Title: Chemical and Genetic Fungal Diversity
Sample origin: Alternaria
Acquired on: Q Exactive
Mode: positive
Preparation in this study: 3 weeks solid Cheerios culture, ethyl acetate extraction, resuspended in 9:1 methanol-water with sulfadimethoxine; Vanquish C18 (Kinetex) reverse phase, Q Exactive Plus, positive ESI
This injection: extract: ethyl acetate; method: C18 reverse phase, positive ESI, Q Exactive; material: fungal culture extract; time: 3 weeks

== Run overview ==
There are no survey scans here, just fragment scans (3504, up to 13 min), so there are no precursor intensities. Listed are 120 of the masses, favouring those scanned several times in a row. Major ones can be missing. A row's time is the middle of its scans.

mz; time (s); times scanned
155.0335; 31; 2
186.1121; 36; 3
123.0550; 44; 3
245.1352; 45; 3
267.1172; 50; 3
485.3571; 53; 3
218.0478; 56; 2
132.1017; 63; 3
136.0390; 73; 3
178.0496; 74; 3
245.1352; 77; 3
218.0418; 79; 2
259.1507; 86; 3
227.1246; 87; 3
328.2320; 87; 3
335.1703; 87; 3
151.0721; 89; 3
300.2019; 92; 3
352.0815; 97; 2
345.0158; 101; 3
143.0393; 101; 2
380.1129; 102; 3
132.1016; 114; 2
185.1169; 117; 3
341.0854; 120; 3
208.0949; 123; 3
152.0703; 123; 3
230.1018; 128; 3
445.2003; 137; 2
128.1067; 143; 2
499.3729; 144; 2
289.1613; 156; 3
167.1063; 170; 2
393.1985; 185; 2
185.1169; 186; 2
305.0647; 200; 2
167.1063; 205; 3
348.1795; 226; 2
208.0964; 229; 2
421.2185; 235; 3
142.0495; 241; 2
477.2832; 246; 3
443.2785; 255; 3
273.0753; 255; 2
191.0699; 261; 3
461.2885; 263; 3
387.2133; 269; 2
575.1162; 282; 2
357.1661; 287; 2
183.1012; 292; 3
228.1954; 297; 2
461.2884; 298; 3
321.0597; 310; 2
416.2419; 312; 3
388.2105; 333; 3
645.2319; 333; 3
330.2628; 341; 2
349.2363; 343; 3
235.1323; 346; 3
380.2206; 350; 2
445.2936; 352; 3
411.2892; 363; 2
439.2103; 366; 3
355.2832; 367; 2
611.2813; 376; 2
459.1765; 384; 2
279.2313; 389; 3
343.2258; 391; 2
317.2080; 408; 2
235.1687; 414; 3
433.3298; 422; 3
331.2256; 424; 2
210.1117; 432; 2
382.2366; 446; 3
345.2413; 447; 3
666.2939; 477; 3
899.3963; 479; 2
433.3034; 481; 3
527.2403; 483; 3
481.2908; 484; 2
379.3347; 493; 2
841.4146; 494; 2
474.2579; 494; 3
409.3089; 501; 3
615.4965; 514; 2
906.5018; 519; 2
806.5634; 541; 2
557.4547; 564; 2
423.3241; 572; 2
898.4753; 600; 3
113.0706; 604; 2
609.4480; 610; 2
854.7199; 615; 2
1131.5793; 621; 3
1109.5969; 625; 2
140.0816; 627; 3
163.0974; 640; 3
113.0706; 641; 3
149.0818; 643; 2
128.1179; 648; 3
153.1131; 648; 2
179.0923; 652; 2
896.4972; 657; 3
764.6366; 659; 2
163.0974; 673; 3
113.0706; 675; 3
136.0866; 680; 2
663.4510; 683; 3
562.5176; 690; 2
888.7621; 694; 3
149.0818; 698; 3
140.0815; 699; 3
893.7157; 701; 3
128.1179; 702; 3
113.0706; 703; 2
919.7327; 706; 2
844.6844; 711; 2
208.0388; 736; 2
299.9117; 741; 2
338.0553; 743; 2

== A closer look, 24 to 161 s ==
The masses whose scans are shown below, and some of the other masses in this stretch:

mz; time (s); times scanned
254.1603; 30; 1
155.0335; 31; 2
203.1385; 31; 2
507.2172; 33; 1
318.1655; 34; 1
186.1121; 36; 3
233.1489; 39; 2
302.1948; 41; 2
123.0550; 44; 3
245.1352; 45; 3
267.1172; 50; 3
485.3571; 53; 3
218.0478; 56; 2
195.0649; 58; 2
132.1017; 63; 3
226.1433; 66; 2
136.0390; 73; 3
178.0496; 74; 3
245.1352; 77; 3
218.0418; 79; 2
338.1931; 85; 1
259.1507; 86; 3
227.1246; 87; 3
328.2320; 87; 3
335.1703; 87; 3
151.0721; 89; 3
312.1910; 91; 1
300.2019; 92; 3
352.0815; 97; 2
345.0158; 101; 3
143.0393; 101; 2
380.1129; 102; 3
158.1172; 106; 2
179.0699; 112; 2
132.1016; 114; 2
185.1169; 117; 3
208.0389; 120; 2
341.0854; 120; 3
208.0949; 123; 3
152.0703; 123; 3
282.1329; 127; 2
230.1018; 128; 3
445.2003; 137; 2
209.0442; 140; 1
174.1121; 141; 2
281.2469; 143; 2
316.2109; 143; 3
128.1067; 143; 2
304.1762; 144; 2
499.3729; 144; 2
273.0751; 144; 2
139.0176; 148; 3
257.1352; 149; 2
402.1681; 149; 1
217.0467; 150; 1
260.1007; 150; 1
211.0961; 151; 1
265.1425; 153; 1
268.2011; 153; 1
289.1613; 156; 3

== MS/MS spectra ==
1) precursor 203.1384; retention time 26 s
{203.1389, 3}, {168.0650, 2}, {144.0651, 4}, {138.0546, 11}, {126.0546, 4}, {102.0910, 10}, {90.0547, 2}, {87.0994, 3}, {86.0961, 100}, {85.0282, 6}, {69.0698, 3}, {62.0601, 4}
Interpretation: Likely formula C9H18N2O3 ([M+H]+, ion C9H19N2O3+). Confidence 0.91. Likely class: Carboxylic acids and derivatives.
Annotated peaks: m/z 85.0282 C4H5O2+; m/z 86.0961 C5H12N+; m/z 102.0910 C5H12NO+; m/z 203.1389 C9H19N2O3+ precursor

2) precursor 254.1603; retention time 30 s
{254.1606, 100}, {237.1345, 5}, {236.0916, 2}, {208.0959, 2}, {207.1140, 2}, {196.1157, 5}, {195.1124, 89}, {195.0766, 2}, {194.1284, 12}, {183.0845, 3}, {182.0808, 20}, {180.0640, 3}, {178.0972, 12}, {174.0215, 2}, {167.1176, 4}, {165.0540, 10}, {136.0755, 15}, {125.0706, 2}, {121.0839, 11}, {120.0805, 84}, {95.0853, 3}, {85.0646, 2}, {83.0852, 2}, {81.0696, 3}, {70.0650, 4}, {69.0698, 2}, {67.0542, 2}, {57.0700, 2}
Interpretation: The ion is C11H20N5O2+. Confidence 1.00. Likely class: Carboxylic acids and derivatives.
Annotated peaks: m/z 70.0650 C4H8N+; m/z 120.0805 C8H10N+; m/z 136.0755 C8H10NO+; m/z 167.1176 C9H15N2O+; m/z 178.0972 C9H12N3O+; m/z 194.1284 C10H16N3O+; m/z 195.1124 C10H15N2O2+; m/z 237.1345 C11H17N4O2+; m/z 254.1606 C11H20N5O2+ precursor

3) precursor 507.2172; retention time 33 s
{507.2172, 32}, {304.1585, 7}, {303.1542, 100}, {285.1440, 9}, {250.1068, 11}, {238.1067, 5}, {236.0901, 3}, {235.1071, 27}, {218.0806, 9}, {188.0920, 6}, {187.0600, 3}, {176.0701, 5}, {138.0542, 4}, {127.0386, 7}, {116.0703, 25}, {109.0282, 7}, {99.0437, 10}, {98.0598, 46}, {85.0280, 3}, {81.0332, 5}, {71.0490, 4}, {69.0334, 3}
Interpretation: Likely formula C21H34N2O12 ([M+H]+, ion C21H35N2O12+). Confidence 0.98.
Annotated peaks: m/z 71.0490 C4H7O+; m/z 81.0332 C5H5O+; m/z 98.0598 C5H8NO+; m/z 99.0437 C5H7O2+; m/z 109.0282 C6H5O2+; m/z 116.0703 C5H10NO2+; m/z 127.0386 C6H7O3+; m/z 176.0701 C10H10NO2+; m/z 188.0920 C8H14NO4+; m/z 218.0806 C12H12NO3+; m/z 235.1071 C12H15N2O3+; m/z 238.1067 C12H16NO4+; m/z 250.1068 C13H16NO4+; m/z 285.1440 C13H21N2O5+; m/z 303.1542 C13H23N2O6+; m/z 507.2172 C21H35N2O12+ precursor
Candidates for C21H34N2O12 [M+H]+, with the chance of each: COC1=C(NC(CCC(N)=O)COC2OC(COC(C)=O)C(O)C(O)C2O)CC(O)(CO)CC1=O (in silico), p=0.13; other, p=0.87

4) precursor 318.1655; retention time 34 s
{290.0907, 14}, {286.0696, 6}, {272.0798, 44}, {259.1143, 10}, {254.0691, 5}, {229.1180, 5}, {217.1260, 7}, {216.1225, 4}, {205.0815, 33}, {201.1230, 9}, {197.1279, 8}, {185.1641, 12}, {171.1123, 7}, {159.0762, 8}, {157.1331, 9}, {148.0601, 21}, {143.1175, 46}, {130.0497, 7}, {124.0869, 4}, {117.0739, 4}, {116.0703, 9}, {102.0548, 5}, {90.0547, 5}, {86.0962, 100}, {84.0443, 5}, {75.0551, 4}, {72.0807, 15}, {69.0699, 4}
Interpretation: Likely formula C13H23N3O6 ([M+H]+, ion C13H24N3O6+). Confidence 0.92.
Annotated peaks: m/z 72.0807 C4H10N+; m/z 75.0551 C2H7N2O+; m/z 84.0443 C4H6NO+; m/z 86.0962 C5H12N+; m/z 90.0547 C3H8NO2+; m/z 102.0548 C4H8NO2+; m/z 116.0703 C5H10NO2+; m/z 124.0869 C6H10N3+; m/z 130.0497 C5H8NO3+; m/z 143.1175 C7H15N2O+; m/z 148.0601 C5H10NO4+; m/z 157.1331 C8H17N2O+; m/z 159.0762 C6H11N2O3+; m/z 171.1123 C8H15N2O2+; m/z 185.1641 C10H21N2O+; m/z 197.1279 C10H17N2O2+; m/z 201.1230 C9H17N2O3+; m/z 205.0815 C7H13N2O5+; m/z 216.1225 C10H18NO4+; m/z 229.1180 C10H17N2O4+
Candidates for C13H23N3O6 [M+H]+, with the chance of each: Leu-Gly-Glu, CC(C)CC(N)C(=O)NCC(=O)NC(CCC(=O)O)C(=O)O, p=0.09; Ile-Gly-Glu, CCC(C)C(N)C(=O)NCC(=O)NC(CCC(=O)O)C(=O)O, p=0.04; other, p=0.87

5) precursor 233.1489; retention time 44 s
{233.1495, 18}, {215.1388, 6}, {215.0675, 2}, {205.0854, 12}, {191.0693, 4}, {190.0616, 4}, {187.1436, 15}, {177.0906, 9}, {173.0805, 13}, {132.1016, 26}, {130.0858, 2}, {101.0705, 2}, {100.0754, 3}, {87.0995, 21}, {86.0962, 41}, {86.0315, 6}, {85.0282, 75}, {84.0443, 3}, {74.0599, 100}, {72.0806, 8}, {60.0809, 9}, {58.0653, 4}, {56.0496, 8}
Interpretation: Likely formula C10H20N2O4 ([M+H]+, ion C10H21N2O4+). Confidence 0.97. Likely class: Carboxylic acids and derivatives.
Annotated peaks: m/z 56.0496 C3H6N+; m/z 58.0653 C3H8N+; m/z 60.0809 C3H10N+; m/z 72.0806 C4H10N+; m/z 74.0599 C3H8NO+; m/z 85.0282 C4H5O2+; m/z 86.0962 C5H12N+; m/z 132.1016 C6H14NO2+; m/z 173.0805 C8H13O4+; m/z 187.1436 C9H19N2O2+; m/z 215.1388 C10H19N2O3+; m/z 233.1495 C10H21N2O4+ precursor

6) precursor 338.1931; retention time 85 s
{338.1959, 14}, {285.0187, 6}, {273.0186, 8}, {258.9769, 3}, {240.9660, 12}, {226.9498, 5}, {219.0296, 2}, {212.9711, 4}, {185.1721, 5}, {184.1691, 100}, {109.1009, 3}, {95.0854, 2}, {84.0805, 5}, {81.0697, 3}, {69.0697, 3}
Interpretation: Likely formula C16H29NO5 ([M+Na]+, ion C16H29NNaO5+). This ion alone may not settle the call. Confidence 0.91.
Annotated peaks: m/z 84.0805 C5H10N+; m/z 184.1691 C11H22NO+; m/z 338.1959 C16H29NNaO5+ precursor

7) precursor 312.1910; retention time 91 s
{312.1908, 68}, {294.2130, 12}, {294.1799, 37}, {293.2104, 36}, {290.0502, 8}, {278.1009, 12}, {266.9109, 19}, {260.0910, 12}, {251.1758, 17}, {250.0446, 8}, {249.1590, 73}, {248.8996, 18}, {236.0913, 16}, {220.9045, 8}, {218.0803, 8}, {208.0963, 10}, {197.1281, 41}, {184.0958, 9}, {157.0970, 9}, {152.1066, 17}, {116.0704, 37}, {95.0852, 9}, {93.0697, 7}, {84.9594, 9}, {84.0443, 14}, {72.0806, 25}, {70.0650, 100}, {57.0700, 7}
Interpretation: Best ion formula, uncertain: C15H26N3O4+. Confidence 0.81.
Annotated peaks: m/z 57.0700 C4H9+; m/z 70.0650 C4H8N+; m/z 72.0806 C4H10N+; m/z 84.0443 C4H6NO+; m/z 93.0697 C7H9+; m/z 95.0852 C7H11+; m/z 116.0704 C5H10NO2+; m/z 152.1066 C9H14NO+; m/z 157.0970 C7H13N2O2+; m/z 184.0958 C9H14NO3+; m/z 197.1281 C10H17N2O2+; m/z 208.0963 C11H14NO3+; m/z 249.1590 C14H21N2O2+; m/z 294.1799 C15H24N3O3+; m/z 312.1908 C15H26N3O4+ precursor

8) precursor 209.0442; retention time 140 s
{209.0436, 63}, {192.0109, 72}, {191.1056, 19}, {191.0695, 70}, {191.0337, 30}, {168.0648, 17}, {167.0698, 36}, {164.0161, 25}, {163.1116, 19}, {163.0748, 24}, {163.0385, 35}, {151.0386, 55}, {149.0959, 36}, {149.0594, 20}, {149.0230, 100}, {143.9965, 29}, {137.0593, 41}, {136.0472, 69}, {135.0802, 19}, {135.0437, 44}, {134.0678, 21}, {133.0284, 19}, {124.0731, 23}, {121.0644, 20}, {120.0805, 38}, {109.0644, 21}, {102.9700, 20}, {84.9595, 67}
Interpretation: Losses from the precursor: H2O to 191.0337, CH2O2 to 163.0385, C2H4O2 to 149.0230, C2H2O3 to 135.0437. Fragments with one fitting formula: 121.0644 C8H9O+.

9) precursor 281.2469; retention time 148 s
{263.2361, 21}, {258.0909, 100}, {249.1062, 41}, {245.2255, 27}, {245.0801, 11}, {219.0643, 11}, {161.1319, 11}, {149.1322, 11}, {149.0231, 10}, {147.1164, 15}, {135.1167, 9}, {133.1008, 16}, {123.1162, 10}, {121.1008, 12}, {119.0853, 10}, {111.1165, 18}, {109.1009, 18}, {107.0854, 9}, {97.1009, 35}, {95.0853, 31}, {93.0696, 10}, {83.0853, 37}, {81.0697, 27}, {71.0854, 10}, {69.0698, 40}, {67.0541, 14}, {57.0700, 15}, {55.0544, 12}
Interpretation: The ion is C18H33O2+. Confidence 1.00.
Annotated peaks: m/z 55.0544 C4H7+; m/z 57.0700 C4H9+; m/z 67.0541 C5H7+; m/z 69.0698 C5H9+; m/z 71.0854 C5H11+; m/z 81.0697 C6H9+; m/z 83.0853 C6H11+; m/z 93.0696 C7H9+; m/z 95.0853 C7H11+; m/z 97.1009 C7H13+; m/z 107.0854 C8H11+; m/z 109.1009 C8H13+; m/z 111.1165 C8H15+; m/z 119.0853 C9H11+; m/z 121.1008 C9H13+; m/z 123.1162 C9H15+; m/z 133.1008 C10H13+; m/z 135.1167 C10H15+; m/z 147.1164 C11H15+; m/z 149.1322 C11H17+; m/z 245.2255 C18H29+; m/z 263.2361 C18H31O+

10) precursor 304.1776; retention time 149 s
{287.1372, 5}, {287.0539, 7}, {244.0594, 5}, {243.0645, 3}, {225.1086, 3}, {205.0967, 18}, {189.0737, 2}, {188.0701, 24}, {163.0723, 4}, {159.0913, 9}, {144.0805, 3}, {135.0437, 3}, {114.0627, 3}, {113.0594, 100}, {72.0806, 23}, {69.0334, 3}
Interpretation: Candidate ion formulas, none certain: C14H27ClN3O2+, score 0.10. Fragments with one fitting formula: 159.0913 C10H11N2+, 113.0594 C6H9O2+, 72.0806 C4H10N+.

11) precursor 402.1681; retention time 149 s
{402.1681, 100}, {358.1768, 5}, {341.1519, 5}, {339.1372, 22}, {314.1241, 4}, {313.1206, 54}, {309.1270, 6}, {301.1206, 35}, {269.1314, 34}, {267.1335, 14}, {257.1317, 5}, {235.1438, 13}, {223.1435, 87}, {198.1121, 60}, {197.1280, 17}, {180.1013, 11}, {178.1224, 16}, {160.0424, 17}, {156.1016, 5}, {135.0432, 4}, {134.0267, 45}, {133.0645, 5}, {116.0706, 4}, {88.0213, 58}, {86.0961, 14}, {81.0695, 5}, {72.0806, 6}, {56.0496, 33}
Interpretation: Likely formula C17H27N3O6S ([M+H]+, ion C17H28N3O6S+). Confidence 0.92. Likely class: Carboxylic acids and derivatives.
Annotated peaks: m/z 56.0496 C3H6N+; m/z 72.0806 C4H10N+; m/z 81.0695 C6H9+; m/z 86.0961 C5H12N+; m/z 88.0213 C3H6NS+; m/z 116.0706 C5H10NO2+; m/z 133.0645 C9H9O+; m/z 134.0267 C4H8NO2S+; m/z 135.0432 C8H7O2+; m/z 156.1016 C8H14NO2+; m/z 160.0424 C6H10NO2S+; m/z 178.1224 C11H16NO+; m/z 180.1013 C10H14NO2+; m/z 197.1280 C10H17N2O2+; m/z 198.1121 C10H16NO3+; m/z 223.1435 C12H19N2O2+; m/z 235.1438 C13H19N2O2+; m/z 257.1317 C12H21N2O2S+; m/z 267.1335 C13H19N2O4+; m/z 269.1314 C13H21N2O2S+; m/z 301.1206 C13H21N2O4S+; m/z 309.1270 C15H21N2O3S+; m/z 313.1206 C14H21N2O4S+; m/z 339.1372 C16H23N2O4S+; m/z 341.1519 C16H25N2O4S+; m/z 402.1681 C17H28N3O6S+ precursor

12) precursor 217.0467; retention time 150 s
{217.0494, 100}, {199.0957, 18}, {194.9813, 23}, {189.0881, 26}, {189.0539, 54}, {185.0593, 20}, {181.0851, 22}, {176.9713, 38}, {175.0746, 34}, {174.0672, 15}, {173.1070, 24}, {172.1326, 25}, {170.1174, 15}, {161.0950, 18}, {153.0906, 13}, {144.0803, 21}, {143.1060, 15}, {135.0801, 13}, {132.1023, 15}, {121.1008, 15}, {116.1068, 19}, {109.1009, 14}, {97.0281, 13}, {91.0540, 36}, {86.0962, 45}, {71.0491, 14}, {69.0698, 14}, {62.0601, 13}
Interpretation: Fragments with one fitting formula: 97.0281 C5H5O2+, 91.0540 C7H7+, 71.0491 C4H7O+, 62.0601 C2H8NO+. Commonly read as 91.0540 (benzyl or tropylium), though other structures fit.

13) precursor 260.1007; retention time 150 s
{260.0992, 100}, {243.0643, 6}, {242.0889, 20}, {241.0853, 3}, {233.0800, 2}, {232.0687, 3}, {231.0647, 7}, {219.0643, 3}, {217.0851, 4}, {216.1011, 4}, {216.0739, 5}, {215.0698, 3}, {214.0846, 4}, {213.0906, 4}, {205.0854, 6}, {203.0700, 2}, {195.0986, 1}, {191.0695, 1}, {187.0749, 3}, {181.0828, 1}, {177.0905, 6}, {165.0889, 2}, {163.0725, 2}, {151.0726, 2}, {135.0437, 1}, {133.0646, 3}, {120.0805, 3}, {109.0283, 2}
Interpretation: Best ion formula, uncertain: C11H15N3NaO3+. This ion alone may not settle the call.

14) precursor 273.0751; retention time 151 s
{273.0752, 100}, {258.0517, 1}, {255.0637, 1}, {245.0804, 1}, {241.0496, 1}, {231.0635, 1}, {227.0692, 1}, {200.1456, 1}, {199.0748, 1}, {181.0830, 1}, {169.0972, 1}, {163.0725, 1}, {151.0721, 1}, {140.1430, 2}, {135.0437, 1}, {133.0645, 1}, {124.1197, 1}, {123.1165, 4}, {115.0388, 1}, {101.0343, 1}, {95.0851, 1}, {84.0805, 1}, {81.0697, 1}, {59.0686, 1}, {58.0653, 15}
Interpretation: Best ion formula, uncertain: C15H13O5+.

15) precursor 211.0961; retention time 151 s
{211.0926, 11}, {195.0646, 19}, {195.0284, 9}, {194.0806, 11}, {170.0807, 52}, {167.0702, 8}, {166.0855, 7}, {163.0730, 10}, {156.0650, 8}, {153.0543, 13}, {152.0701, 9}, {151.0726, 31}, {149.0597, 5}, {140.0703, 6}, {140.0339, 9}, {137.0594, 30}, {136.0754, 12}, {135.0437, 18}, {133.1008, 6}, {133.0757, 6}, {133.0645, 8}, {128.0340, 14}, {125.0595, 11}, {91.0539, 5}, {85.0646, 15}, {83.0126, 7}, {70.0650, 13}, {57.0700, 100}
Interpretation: Fragments with one fitting formula: 170.0807 C8H12NO3+, 167.0702 C9H11O3+, 156.0650 C7H10NO3+, 153.0543 C8H9O3+, 152.0701 C8H10NO2+, 140.0703 C7H10NO2+, 140.0339 C6H6NO3+, 137.0594 C8H9O2+, 136.0754 C8H10NO+, 133.1008 C10H13+, 133.0757 C8H9N2+, 125.0595 C7H9O2+, 91.0539 C7H7+, 85.0646 C5H9O+, 83.0126 C4H3O2+, 70.0650 C4H8N+, 57.0700 C4H9+.

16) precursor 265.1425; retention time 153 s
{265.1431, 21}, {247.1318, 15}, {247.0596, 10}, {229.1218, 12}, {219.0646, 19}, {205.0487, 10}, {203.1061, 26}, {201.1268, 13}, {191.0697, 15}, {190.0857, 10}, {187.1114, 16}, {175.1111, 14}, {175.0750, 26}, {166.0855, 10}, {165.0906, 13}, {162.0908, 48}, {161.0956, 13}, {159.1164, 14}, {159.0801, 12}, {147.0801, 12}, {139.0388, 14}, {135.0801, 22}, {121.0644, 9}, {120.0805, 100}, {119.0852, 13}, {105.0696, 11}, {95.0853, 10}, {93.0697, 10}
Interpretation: Losses from the precursor: H2O to 247.1318, 2 H2O to 229.1218, CH2O2 + H2O to 201.1268, C6H10O4 to 119.0852. Fragments with one fitting formula: 165.0906 C10H13O2+, 159.1164 C12H15+, 139.0388 C7H7O3+, 135.0801 C9H11O+, 121.0644 C8H9O+, 120.0805 C8H10N+, 119.0852 C9H11+, 105.0696 C8H9+, 95.0853 C7H11+, 93.0697 C7H9+. Commonly read as 120.0805 (phenylalanine immonium), though other structures fit.

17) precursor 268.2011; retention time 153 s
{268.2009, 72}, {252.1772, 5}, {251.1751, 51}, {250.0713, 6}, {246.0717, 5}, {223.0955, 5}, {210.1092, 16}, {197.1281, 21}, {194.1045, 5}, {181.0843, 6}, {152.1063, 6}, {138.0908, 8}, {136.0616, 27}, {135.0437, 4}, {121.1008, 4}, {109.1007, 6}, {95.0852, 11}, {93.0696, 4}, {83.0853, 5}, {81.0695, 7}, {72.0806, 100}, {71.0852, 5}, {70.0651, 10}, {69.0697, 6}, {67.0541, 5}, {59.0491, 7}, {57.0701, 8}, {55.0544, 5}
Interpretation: Likely formula C14H25N3O2 ([M+H]+, ion C14H26N3O2+). Confidence 0.71.
Annotated peaks: m/z 55.0544 C4H7+; m/z 57.0701 C4H9+; m/z 59.0491 C3H7O+; m/z 67.0541 C5H7+; m/z 69.0697 C5H9+; m/z 70.0651 C4H8N+; m/z 71.0852 C5H11+; m/z 72.0806 C4H10N+; m/z 81.0695 C6H9+; m/z 83.0853 C6H11+; m/z 93.0696 C7H9+; m/z 95.0852 C7H11+; m/z 109.1007 C8H13+; m/z 121.1008 C9H13+; m/z 135.0437 C8H7O2+; m/z 138.0908 C8H12NO+; m/z 152.1063 C9H14NO+; m/z 197.1281 C10H17N2O2+; m/z 251.1751 C14H23N2O2+; m/z 268.2009 C14H26N3O2+ precursor

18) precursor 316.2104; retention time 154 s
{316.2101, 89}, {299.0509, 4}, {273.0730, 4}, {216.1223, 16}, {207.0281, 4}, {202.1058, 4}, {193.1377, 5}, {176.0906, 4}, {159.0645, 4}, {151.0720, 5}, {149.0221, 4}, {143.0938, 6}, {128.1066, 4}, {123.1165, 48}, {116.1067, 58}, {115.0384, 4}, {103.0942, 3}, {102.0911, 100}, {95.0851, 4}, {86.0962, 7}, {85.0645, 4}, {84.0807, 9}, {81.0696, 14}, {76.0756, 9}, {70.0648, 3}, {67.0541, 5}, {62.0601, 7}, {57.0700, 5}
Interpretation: Tentatively COC(=O)CCC(=O)OCCN1C(C)(C)CC(O)CC1(C)C or a related isomer (C16H29NO5, [M+H]+). Confidence 0.52.
Annotated peaks: m/z 57.0700 C4H9+; m/z 62.0601 C2H8NO+; m/z 67.0541 C5H7+; m/z 76.0756 C3H10NO+; m/z 81.0696 C6H9+; m/z 84.0807 C5H10N+; m/z 86.0962 C5H12N+; m/z 95.0851 C7H11+; m/z 102.0911 C5H12NO+; m/z 115.0384 C5H7O3+; m/z 116.1067 C6H14NO+; m/z 123.1165 C9H15+; m/z 159.0645 C7H11O4+; m/z 176.0906 C7H14NO4+; m/z 216.1223 C10H18NO4+; m/z 316.2101 C16H30NO5+ precursor
Candidates for C16H29NO5 [M+H]+, with the chance of each: COC(=O)CCC(=O)OCCN1C(C)(C)CC(O)CC1(C)C, p=0.20; C=C(CC(=O)OC)OOCCN1C(C)(C)CC(O)CC1(C)C, p=0.06; COC(=O)CCC(=O)OCCN1C(C)(C)CCC(O)C1(C)C, p=0.05; COC(=O)CCC(=O)OC1CC(C)(C)N(CCO)C(C)(C)C1 (in silico), p=0.03; other, p=0.66

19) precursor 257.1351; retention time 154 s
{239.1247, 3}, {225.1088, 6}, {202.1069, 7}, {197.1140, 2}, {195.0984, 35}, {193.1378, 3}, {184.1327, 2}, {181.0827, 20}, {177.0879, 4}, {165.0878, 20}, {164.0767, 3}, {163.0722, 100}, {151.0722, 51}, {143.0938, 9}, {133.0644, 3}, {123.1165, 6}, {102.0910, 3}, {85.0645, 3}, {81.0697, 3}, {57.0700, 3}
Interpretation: Candidate ion formulas, none certain: C11H22NaO5+, score 0.09.

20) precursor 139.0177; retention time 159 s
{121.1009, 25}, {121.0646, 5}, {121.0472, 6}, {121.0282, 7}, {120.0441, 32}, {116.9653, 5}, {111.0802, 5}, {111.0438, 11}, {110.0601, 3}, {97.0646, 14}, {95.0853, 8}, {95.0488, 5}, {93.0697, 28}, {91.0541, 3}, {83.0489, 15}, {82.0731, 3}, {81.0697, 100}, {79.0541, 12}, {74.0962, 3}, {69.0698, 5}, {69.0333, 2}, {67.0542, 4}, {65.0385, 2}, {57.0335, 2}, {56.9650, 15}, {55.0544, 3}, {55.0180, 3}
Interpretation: No confident match or formula.

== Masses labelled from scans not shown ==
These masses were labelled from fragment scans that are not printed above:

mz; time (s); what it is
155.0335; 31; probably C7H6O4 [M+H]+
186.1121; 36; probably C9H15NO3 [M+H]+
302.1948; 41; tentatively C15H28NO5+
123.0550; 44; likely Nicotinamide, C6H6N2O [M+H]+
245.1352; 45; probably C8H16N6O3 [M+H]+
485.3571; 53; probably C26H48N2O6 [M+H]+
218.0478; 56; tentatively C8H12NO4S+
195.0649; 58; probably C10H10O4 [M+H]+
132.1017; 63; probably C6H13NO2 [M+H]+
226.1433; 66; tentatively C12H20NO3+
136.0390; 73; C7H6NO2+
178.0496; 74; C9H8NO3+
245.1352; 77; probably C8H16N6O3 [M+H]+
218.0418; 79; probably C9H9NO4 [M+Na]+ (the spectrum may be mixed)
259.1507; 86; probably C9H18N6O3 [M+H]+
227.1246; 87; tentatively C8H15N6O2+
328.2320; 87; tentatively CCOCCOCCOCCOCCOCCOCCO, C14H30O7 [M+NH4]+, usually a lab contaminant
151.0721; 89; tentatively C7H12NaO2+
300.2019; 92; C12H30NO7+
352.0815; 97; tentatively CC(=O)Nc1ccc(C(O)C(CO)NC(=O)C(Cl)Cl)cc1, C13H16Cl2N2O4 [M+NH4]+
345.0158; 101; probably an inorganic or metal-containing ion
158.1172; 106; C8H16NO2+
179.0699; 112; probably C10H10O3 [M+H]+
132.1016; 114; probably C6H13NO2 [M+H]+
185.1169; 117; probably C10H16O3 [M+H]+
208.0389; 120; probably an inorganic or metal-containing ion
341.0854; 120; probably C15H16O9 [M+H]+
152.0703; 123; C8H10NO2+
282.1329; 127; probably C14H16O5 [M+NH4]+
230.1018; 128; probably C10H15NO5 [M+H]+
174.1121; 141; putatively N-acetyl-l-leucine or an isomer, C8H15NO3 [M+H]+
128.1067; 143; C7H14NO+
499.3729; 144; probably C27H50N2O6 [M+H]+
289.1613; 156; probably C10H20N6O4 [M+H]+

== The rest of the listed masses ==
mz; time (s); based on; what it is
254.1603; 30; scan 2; C11H20N5O2+
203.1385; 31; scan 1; probably C9H18N2O3 [M+H]+
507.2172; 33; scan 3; probably C21H34N2O12 [M+H]+
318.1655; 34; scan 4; probably C13H23N3O6 [M+H]+
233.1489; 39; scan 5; probably C10H20N2O4 [M+H]+
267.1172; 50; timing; probably [M+Na]+ of the molecule that gives 245.1352 (C8H16N6O3)
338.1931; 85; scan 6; probably C16H29NO5 [M+Na]+
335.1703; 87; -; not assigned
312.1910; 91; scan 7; tentatively C15H26N3O4+
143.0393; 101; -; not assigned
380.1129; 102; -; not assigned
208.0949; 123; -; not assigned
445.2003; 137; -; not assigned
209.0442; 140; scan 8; not assigned
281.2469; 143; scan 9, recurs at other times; C18H33O2+ (perhaps background, or a peak's tail)
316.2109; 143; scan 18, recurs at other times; tentatively COC(=O)CCC(=O)OCCN1C(C)(C)CC(O)CC1(C)C or an isomer, C16H29NO5 [M+H]+, usually a lab contaminant (perhaps background, or a peak's tail)
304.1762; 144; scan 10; not assigned
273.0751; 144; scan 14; tentatively C15H13O5+
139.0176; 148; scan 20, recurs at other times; not assigned (perhaps background, or a peak's tail)
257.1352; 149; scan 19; not assigned
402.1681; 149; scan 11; probably C17H27N3O6S [M+H]+
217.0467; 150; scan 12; not assigned
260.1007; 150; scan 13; tentatively C11H15N3NaO3+
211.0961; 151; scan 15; not assigned
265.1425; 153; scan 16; not assigned
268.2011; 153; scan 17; probably C14H25N3O2 [M+H]+

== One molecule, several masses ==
- At 45 s, 2 masses probably come from one molecule, C8H16N6O3: 245.1352 [M+H]+ and 267.1172 [M+Na]+.